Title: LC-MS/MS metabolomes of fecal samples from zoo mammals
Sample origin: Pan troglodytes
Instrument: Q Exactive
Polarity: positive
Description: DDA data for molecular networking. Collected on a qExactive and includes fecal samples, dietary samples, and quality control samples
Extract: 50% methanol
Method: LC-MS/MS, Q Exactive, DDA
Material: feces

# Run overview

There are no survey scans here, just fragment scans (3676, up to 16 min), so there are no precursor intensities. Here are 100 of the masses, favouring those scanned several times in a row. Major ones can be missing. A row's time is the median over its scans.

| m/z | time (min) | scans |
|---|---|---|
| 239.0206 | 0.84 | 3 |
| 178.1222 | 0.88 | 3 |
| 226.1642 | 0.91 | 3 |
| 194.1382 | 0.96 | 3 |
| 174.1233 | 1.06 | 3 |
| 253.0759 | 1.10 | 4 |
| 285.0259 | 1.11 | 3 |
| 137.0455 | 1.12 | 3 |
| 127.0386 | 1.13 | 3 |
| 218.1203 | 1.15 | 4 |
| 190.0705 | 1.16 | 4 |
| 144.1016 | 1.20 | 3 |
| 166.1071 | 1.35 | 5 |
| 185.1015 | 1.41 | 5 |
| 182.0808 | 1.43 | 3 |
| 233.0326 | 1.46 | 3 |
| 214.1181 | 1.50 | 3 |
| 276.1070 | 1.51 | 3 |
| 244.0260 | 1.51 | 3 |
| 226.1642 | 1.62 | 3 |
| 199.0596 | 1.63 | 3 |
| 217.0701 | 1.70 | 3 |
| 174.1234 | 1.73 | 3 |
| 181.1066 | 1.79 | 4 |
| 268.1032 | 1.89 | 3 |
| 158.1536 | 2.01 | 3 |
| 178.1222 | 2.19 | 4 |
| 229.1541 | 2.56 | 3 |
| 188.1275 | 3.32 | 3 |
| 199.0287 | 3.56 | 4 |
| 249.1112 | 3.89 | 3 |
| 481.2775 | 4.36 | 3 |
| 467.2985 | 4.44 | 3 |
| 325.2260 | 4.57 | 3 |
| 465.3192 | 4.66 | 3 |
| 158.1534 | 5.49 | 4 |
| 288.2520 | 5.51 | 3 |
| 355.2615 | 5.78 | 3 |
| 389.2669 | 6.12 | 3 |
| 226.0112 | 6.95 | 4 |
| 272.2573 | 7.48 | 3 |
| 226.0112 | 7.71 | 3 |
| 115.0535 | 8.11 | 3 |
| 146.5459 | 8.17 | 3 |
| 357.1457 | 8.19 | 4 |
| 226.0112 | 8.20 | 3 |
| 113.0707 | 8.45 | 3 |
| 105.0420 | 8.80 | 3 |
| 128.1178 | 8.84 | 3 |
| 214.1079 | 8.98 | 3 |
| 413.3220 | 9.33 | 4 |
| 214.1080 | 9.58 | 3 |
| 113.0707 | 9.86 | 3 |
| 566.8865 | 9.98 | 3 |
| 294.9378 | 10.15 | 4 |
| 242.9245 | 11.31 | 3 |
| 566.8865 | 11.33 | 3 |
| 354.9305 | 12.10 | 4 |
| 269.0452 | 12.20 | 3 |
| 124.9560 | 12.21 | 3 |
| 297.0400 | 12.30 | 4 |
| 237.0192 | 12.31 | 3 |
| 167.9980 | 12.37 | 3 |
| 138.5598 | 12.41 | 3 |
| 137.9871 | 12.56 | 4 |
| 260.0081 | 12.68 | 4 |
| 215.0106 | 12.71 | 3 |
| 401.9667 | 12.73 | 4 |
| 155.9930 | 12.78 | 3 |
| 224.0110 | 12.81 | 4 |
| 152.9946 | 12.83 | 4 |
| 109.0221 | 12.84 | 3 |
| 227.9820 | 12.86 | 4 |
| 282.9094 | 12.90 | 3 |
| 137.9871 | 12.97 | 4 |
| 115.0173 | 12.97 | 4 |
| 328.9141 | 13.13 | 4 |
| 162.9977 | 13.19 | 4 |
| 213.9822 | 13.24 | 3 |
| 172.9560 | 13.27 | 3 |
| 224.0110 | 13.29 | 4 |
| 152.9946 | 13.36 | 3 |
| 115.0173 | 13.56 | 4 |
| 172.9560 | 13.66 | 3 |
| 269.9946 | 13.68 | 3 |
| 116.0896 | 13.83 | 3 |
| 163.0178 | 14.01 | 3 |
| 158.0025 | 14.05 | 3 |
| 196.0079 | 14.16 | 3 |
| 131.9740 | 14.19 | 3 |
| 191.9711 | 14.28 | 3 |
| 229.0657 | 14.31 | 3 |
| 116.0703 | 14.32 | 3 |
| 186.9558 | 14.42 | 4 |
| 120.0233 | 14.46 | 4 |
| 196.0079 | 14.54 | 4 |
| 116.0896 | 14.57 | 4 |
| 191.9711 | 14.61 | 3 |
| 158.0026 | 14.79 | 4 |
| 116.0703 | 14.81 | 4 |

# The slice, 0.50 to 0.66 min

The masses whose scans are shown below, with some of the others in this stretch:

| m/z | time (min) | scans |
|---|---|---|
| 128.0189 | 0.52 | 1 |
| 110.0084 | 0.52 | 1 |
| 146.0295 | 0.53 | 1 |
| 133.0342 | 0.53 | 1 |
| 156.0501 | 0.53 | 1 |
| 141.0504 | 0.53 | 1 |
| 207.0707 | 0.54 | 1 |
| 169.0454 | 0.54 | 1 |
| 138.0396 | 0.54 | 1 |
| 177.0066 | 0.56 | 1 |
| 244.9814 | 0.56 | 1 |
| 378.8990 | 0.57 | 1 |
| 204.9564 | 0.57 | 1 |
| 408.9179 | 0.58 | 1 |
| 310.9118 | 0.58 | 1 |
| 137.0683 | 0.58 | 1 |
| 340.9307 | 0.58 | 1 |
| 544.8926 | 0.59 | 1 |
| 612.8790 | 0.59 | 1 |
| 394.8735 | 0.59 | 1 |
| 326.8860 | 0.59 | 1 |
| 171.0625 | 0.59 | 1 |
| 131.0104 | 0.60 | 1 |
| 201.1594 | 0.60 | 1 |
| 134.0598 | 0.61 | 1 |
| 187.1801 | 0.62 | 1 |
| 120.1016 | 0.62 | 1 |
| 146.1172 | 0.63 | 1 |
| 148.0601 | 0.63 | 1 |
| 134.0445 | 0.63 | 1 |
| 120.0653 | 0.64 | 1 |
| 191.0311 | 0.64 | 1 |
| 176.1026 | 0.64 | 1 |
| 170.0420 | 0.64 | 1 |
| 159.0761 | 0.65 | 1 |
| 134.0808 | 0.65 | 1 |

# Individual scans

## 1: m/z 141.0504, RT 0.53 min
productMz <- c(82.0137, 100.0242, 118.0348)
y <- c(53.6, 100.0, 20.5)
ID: Reads as magnesium adduct ion (MgC4H9N2O2+). (p = 0.66)

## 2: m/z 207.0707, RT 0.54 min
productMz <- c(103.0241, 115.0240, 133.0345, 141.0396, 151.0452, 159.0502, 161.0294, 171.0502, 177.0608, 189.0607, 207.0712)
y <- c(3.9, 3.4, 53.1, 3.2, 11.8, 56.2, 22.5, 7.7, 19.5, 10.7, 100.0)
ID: Mass differences fit H2O to 189.0607, CH2O to 177.0608, 2 H2O to 171.0502, C2H6O to 161.0294. No confident formula. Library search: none.

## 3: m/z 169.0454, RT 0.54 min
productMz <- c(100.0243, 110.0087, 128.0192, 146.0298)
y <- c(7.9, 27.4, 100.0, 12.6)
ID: Reads as magnesium adduct ion (MgC5H9N2O3+). (p = 0.93)

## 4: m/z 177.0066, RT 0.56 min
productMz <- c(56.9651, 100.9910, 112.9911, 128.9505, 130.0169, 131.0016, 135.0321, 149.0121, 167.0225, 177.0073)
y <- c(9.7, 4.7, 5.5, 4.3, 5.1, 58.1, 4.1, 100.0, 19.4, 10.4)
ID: Reads as calcium adduct ion (CaC4H9O5+). (p = 0.97)

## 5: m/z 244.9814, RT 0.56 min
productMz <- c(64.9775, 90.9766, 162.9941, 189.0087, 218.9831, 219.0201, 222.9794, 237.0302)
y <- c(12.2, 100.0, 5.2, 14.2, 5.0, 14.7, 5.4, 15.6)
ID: Reads as inorganic or metal-containing ion. This scan alone may not settle the call. (p = 0.78)

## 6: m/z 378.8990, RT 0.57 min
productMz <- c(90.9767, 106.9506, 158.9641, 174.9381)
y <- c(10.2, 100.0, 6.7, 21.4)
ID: Reads as inorganic or metal-containing ion. (p = 0.80)

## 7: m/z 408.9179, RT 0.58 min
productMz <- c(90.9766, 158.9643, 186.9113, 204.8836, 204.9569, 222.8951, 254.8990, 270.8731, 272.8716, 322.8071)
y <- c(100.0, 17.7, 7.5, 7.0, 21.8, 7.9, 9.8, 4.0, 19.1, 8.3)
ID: Reads as inorganic or metal-containing ion. (p = 0.80)

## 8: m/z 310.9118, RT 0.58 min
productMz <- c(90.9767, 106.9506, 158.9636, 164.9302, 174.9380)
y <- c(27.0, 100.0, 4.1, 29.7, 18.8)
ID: Reads as inorganic or metal-containing ion. (p = 0.80)

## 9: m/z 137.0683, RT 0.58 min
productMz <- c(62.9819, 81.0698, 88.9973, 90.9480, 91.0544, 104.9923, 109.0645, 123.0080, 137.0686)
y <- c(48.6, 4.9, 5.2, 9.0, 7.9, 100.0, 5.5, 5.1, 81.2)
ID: No confident formula. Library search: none.

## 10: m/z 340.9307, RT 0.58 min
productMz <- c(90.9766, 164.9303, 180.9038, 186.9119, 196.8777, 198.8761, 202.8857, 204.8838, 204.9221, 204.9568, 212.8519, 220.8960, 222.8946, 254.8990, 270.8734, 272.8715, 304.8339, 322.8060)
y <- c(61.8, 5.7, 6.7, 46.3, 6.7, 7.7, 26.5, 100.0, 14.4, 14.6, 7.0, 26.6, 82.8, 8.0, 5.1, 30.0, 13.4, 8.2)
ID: Reads as inorganic or metal-containing ion. (p = 0.80)

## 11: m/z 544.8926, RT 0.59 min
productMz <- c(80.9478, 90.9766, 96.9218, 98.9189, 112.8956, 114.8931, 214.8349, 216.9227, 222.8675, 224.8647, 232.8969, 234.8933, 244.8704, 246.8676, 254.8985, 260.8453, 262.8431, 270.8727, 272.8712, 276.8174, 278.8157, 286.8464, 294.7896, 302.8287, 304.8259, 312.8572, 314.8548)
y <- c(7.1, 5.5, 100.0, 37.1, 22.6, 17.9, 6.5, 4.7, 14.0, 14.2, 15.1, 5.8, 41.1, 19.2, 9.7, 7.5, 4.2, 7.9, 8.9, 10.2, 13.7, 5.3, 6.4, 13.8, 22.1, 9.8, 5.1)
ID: Reads as inorganic or metal-containing ion. (p = 0.80)

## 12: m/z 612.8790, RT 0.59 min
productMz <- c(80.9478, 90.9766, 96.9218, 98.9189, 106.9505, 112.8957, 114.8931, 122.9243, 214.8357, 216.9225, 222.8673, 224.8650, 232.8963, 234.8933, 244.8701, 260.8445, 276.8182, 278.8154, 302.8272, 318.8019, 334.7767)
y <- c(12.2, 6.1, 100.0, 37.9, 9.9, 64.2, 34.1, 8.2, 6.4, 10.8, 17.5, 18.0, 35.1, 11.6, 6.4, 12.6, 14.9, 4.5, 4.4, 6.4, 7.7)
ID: Reads as inorganic or metal-containing ion. (p = 0.80)

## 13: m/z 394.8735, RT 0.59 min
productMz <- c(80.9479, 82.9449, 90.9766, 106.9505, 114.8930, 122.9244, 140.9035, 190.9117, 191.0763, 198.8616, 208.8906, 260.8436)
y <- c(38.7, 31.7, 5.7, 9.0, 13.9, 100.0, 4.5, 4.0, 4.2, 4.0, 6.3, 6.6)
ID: Reads as inorganic or metal-containing ion. (p = 0.80)

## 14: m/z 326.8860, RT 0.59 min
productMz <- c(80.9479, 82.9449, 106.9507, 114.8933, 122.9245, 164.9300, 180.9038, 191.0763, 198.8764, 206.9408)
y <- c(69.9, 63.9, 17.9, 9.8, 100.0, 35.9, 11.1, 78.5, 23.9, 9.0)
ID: Reads as inorganic or metal-containing ion. (p = 0.80)

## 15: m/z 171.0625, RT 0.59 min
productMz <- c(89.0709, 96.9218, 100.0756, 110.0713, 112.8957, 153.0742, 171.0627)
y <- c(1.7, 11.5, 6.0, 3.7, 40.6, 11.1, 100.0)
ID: Best ion formula, uncertain: C6H12NaO4+. This scan alone may not settle the call.

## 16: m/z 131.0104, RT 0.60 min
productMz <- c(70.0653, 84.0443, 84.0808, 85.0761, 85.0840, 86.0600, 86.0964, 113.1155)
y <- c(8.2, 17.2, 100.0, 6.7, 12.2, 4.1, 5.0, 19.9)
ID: No confident formula. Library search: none.

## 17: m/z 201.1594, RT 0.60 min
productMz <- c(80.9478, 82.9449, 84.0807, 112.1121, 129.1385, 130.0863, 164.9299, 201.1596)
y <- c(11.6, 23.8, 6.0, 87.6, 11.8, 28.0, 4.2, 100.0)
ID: C10H21N2O2+; most likely C10H20N2O2 as [M+H]+. No structure assigned. (p = 0.71).
Peaks: 84.0807 = C5H10N+; 112.1121 = C7H14N+ (loss of C3H7NO2); 129.1385 = C7H17N2+ (loss of C3H4O2); 130.0863 = C6H12NO2+ (loss of C4H9N); 201.1596 = C10H21N2O2+ (precursor)
Possible structures for C10H20N2O2 [M+H]+ (probability): 2-(3-pyrrolidin-1-ylpropylamino)propanoic acid, CC(NCCCN1CCCC1)C(=O)O: 0.17; 2-(1-pyrrolidin-1-ylpropan-2-ylamino)propanoic acid, CC(CN1CCCC1)NC(C)C(=O)O: 0.05; not listed: 0.78

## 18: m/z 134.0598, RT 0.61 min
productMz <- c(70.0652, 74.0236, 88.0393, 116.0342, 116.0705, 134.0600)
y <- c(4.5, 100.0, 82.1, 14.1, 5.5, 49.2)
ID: The ion is C8H8NO+. Some main peaks are unassigned, so the spectrum may be mixed.

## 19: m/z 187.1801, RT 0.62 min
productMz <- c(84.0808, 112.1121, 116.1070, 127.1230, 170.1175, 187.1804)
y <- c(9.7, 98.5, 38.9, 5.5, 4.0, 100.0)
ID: C10H23N2O+; most likely C10H22N2O as [M+H]+. No structure assigned. (p = 0.94).
Peaks: 84.0808 = C5H10N+; 112.1121 = C7H14N+ (loss of C3H9NO); 116.1070 = C6H14NO+ (loss of C4H9N); 127.1230 = C7H15N2+ (loss of C3H8O); 187.1804 = C10H23N2O+ (precursor)
Possible structures for C10H22N2O [M+H]+ (probability): 3-(3-pyrrolidin-1-ylpropylamino)propan-1-ol, OCCCNCCCN1CCCC1: 0.21; not listed: 0.79

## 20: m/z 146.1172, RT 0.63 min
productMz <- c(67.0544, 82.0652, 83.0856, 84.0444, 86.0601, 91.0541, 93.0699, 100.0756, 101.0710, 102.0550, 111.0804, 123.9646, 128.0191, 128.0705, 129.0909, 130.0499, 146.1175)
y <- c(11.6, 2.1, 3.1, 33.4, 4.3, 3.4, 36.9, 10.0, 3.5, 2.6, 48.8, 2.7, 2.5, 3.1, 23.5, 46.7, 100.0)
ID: The ion is C7H16NO2+. (p = 1.00).
Peaks: 67.0544 = C5H7+; 82.0652 = C5H8N+; 83.0856 = C6H11+ (loss of CH5NO2); 84.0444 = C4H6NO+; 86.0601 = C4H8NO+ (loss of C3H8O); 93.0699 = C7H9+ (loss of 2 H2O + NH3); 100.0756 = C5H10NO+ (loss of C2H6O); 102.0550 = C4H8NO2+ (loss of C3H8); 111.0804 = C7H11O+ (loss of H2O + NH3); 129.0909 = C7H13O2+ (loss of NH3); 146.1175 = C7H16NO2+ (precursor)

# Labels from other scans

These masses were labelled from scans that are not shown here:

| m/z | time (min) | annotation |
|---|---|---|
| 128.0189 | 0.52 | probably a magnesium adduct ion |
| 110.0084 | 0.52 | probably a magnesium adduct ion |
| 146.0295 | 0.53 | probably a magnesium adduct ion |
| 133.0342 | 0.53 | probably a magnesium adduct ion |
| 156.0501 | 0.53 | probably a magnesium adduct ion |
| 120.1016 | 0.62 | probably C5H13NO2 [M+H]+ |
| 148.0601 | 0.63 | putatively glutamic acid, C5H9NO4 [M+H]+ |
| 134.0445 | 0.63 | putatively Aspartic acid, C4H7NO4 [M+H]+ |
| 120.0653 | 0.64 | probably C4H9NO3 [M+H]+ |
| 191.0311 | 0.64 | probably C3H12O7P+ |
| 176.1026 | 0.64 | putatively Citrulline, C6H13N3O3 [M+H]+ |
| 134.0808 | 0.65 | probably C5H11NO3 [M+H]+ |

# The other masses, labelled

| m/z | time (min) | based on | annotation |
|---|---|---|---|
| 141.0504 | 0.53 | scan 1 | probably a magnesium adduct ion |
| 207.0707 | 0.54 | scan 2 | unknown |
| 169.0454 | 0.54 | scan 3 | probably a magnesium adduct ion |
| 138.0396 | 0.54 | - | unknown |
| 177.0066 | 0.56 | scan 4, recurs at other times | probably a calcium adduct ion (perhaps background, or a peak's tail) |
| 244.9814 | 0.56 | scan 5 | probably an inorganic or metal-containing ion |
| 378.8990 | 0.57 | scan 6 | probably an inorganic or metal-containing ion |
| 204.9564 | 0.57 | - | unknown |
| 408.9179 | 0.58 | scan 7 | probably an inorganic or metal-containing ion |
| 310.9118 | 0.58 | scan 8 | probably an inorganic or metal-containing ion |
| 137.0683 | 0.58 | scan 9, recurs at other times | unknown (perhaps background, or a peak's tail) |
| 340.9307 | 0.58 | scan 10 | probably an inorganic or metal-containing ion |
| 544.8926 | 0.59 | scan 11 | probably an inorganic or metal-containing ion |
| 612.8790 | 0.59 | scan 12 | probably an inorganic or metal-containing ion |
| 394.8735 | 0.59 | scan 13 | probably an inorganic or metal-containing ion |
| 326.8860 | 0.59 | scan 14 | probably an inorganic or metal-containing ion |
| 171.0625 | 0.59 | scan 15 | tentatively C6H12NaO4+ |
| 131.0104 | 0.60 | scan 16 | unknown |
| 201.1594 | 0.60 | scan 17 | probably C10H20N2O2 [M+H]+ |
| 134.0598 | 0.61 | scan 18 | probably C8H8NO+ (the spectrum may be mixed) |
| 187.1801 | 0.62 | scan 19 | probably C10H22N2O [M+H]+ |
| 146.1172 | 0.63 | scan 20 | C7H16NO2+ |
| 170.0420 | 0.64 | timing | probably [M+Na]+ of the molecule that gives 148.0601 (putatively glutamic acid) |
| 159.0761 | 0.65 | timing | probably [M+H-NH3]+ of the molecule that gives 176.1026 (putatively Citrulline) |

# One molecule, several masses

- At 0.63 min, 2 masses probably come from one molecule, putatively glutamic acid (C5H9NO4): 148.0601 [M+H]+ and 170.0420 [M+Na]+.
- At 0.64 min, 2 masses probably come from one molecule, putatively Citrulline (C6H13N3O3): 176.1026 [M+H]+ and 159.0761 [M+H-NH3]+.